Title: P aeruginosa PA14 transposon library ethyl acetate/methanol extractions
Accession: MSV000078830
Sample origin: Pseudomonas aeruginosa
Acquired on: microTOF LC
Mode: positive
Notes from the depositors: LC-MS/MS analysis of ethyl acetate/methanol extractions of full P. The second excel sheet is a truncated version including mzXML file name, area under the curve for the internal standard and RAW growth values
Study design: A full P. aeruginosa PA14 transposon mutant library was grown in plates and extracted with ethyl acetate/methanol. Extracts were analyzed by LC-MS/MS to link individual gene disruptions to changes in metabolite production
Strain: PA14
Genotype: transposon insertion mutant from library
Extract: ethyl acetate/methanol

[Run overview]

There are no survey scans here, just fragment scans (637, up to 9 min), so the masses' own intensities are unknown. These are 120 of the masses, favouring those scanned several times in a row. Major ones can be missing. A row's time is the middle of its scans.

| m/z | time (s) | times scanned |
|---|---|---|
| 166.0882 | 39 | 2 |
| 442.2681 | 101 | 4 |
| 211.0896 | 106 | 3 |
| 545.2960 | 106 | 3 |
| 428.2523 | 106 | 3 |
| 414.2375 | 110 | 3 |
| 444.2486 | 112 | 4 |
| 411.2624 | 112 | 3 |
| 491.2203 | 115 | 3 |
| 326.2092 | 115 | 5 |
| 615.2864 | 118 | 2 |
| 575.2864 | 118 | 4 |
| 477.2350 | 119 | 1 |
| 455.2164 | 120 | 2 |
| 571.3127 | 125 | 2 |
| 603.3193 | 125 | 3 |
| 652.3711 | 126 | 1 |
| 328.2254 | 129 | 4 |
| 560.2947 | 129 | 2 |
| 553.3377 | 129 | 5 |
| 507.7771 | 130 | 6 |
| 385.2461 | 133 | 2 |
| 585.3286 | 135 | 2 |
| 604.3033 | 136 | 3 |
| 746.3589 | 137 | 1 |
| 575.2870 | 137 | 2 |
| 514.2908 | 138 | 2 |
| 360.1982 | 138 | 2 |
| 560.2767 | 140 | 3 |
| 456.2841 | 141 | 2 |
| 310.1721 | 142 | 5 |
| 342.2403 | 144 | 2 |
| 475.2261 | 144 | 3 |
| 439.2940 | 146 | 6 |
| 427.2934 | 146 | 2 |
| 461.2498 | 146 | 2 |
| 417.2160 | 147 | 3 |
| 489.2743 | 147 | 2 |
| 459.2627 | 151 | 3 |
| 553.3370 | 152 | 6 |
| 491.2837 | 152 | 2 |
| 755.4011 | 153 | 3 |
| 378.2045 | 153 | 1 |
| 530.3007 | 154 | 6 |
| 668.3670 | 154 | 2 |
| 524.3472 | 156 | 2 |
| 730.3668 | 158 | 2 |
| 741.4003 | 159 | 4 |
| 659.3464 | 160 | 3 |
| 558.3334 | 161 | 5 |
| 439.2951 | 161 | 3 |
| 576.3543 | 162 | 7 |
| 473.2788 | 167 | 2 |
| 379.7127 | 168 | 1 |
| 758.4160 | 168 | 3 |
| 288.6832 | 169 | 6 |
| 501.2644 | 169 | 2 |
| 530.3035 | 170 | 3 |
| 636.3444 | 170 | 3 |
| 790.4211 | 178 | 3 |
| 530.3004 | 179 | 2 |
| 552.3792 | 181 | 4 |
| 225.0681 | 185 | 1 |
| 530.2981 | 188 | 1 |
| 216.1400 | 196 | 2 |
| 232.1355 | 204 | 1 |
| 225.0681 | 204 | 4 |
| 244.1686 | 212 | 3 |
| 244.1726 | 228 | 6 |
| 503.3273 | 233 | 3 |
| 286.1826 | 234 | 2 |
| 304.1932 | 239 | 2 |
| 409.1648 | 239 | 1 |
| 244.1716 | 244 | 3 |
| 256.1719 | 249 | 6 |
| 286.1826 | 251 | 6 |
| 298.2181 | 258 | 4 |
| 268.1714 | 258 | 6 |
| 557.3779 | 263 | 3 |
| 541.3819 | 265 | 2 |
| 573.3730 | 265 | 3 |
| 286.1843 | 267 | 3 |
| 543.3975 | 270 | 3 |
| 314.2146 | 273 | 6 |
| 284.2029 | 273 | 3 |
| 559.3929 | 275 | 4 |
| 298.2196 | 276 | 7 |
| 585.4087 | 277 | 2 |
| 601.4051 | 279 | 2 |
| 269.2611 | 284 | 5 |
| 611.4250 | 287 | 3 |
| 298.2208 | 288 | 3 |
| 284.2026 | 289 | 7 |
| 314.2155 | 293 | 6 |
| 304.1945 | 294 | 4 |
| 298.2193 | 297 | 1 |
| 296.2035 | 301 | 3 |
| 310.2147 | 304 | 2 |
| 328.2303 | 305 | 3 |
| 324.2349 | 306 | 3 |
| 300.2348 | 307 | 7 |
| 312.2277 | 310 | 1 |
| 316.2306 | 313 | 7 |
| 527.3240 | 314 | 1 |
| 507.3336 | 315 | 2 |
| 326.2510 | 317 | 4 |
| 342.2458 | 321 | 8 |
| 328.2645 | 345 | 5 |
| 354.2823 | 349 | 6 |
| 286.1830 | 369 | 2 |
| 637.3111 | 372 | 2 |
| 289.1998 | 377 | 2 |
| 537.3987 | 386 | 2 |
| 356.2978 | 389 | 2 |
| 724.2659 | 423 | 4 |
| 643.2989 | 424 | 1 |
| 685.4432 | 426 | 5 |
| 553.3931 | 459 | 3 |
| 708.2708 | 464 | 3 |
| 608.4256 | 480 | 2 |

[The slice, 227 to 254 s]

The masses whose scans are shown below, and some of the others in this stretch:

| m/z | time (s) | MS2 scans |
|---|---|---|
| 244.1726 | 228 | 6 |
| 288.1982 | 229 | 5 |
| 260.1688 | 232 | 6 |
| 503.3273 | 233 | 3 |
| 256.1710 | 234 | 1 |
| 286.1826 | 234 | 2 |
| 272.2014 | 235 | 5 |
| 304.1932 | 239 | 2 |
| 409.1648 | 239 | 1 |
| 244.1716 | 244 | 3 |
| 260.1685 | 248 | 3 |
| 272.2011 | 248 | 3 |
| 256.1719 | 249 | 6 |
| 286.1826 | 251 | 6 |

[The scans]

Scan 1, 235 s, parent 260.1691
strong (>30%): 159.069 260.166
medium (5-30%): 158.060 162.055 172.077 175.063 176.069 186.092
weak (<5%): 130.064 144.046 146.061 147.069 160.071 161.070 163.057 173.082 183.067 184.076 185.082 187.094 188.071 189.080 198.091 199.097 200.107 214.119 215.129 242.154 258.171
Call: Probably not a sample metabolite as such: calcium adduct ion, CaC15H26N+.

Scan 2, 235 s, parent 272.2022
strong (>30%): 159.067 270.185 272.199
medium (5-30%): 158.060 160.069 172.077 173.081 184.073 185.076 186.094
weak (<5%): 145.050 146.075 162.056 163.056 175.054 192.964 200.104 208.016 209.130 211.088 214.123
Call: [M+H]+ of C18H25NO; best candidate, uncertain: 2-Nonylquinolin-4(1h)-One, CCCCCCCCCc1cc(=O)c2ccccc2[nH]1. Likely class: Quinolines and derivatives.
Chance of each structure for C18H25NO [M+H]+:
  2-Nonylquinolin-4(1h)-One, CCCCCCCCCc1cc(=O)c2ccccc2[nH]1: 0.64
  3-methyl-2-octyl-1H-quinolin-4-one, CCCCCCCCc1[nH]c2ccccc2c(=O)c1C: 0.04
  other: 0.32

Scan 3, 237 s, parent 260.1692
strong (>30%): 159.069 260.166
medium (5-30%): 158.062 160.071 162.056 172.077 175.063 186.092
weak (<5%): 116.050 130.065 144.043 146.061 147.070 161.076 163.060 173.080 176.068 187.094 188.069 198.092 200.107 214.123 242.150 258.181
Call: Probably not a sample metabolite as such: calcium adduct ion, CaC15H26N+.

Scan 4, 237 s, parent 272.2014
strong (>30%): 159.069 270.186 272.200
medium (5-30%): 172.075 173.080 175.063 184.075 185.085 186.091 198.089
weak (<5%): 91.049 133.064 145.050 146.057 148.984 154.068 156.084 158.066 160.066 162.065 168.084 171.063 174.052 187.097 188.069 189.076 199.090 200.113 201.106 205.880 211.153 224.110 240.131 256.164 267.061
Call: [M+H]+ of C18H25NO; best candidate, uncertain: 2-Nonylquinolin-4(1h)-One, CCCCCCCCCc1cc(=O)c2ccccc2[nH]1. Likely class: Quinolines and derivatives.
Chance of each structure for C18H25NO [M+H]+:
  2-Nonylquinolin-4(1h)-One, CCCCCCCCCc1cc(=O)c2ccccc2[nH]1: 0.63
  3-methyl-2-octyl-1H-quinolin-4-one, CCCCCCCCc1[nH]c2ccccc2c(=O)c1C: 0.04
  other: 0.33

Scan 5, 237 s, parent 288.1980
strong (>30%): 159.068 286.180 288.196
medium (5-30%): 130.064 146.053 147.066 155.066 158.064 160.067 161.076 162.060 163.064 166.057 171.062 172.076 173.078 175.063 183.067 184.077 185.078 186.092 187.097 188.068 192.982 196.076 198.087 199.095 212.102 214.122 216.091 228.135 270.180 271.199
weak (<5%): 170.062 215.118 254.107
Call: The ion is C18H26NO2+.

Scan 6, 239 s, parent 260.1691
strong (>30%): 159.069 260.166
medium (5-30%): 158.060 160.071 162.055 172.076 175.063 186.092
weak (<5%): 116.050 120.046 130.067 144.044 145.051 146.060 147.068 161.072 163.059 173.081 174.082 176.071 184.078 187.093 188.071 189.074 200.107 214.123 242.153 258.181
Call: Probably not a sample metabolite as such: calcium adduct ion, CaC15H26N+.

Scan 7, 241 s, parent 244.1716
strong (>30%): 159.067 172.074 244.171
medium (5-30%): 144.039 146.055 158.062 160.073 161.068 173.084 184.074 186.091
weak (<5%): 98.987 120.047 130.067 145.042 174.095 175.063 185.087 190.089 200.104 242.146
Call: Likely HHQ, CCCCCCCc1cc(=O)c2ccccc2[nH]1 (C16H21NO, [M+H]+). Likely class: Quinolines and derivatives. This scan alone may not settle the call.
Chance of each structure for C16H21NO [M+H]+:
  HHQ, CCCCCCCc1cc(=O)c2ccccc2[nH]1: 0.78
  other: 0.22

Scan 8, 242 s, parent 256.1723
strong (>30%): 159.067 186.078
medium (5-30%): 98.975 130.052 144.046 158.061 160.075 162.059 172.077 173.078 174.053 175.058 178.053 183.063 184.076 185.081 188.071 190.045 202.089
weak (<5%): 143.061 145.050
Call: Best ion formula, uncertain: C17H22NO+. This scan alone may not settle the call.

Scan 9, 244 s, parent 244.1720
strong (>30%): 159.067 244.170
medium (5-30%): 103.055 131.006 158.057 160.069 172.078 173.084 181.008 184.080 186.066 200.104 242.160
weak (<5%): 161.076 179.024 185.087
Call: Best ion formula, uncertain: C16H22NO+. This scan alone may not settle the call.

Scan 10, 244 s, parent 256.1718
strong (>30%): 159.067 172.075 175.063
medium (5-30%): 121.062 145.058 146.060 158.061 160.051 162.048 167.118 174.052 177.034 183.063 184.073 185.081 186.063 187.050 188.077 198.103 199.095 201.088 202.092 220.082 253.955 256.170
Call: Best ion formula, uncertain: C17H22NO+. May be an in-source fragment.

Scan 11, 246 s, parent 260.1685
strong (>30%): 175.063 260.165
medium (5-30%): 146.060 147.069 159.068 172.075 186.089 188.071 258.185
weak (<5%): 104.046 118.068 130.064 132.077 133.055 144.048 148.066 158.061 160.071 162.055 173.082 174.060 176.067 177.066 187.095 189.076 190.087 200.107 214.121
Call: Probably not a sample metabolite as such: calcium adduct ion, CaC15H26N+.

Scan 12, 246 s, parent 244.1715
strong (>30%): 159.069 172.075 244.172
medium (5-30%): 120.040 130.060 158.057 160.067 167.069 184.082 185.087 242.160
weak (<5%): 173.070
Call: Best ion formula, uncertain: C16H22NO+. This scan alone may not settle the call.
Chance of each structure for C16H21NO [M+H]+:
  HHQ, CCCCCCCc1cc(=O)c2ccccc2[nH]1: 0.09
  2-hexyl-3-methyl-1H-quinolin-4-one, CCCCCCc1[nH]c2ccccc2c(=O)c1C (in silico): 0.03
  2-(5-methylhexyl)-1H-quinolin-4-one, CC(C)CCCCc1cc(=O)c2ccccc2[nH]1: 0.03
  other: 0.85

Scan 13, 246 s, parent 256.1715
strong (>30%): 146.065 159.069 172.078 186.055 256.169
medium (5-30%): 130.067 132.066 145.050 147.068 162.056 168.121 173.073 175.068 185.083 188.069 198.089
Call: Best ion formula, uncertain: C17H22NO+. May be an in-source fragment.

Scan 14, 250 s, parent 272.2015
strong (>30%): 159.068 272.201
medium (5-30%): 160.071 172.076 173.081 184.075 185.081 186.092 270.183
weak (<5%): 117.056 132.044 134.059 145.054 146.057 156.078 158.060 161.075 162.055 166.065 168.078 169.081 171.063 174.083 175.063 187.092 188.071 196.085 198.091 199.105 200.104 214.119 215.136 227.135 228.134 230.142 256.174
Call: C18H26NO+; most likely C18H25NO as [M+H]+. No structure assigned. Likely class: Quinolines and derivatives. This scan alone may not settle the call.
Chance of each structure for C18H25NO [M+H]+:
  2-Nonylquinolin-4(1h)-One, CCCCCCCCCc1cc(=O)c2ccccc2[nH]1: 0.38
  3-methyl-2-octyl-1H-quinolin-4-one, CCCCCCCCc1[nH]c2ccccc2c(=O)c1C: 0.11
  other: 0.51

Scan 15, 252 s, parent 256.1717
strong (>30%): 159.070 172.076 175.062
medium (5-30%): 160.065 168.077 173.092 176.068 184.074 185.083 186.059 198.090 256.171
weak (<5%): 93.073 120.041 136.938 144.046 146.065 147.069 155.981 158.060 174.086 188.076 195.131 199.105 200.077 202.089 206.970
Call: Best ion formula, uncertain: C17H22NO+. May be an in-source fragment. Much of the strong signal is not assigned to this ion.

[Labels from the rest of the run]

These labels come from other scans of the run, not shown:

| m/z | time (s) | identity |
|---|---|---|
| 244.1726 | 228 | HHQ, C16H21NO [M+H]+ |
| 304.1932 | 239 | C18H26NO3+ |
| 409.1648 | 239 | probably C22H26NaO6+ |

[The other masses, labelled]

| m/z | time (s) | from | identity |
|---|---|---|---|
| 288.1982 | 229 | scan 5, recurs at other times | probably C18H26NO2+ (perhaps background, or a peak's tail) |
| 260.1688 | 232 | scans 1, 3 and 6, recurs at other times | probably a calcium adduct ion (perhaps background, or a peak's tail) |
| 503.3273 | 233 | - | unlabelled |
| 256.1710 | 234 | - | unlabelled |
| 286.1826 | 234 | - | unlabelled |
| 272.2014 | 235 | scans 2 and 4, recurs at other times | tentatively 2-Nonylquinolin-4(1h)-One, C18H25NO [M+H]+ (perhaps background, or a peak's tail) |
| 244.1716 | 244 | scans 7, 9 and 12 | likely HHQ, C16H21NO [M+H]+ |
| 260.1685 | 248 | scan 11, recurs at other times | probably a calcium adduct ion (perhaps background, or a peak's tail) |
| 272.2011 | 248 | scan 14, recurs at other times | probably C18H25NO [M+H]+ (perhaps background, or a peak's tail) |
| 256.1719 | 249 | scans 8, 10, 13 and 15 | tentatively C17H22NO+ |
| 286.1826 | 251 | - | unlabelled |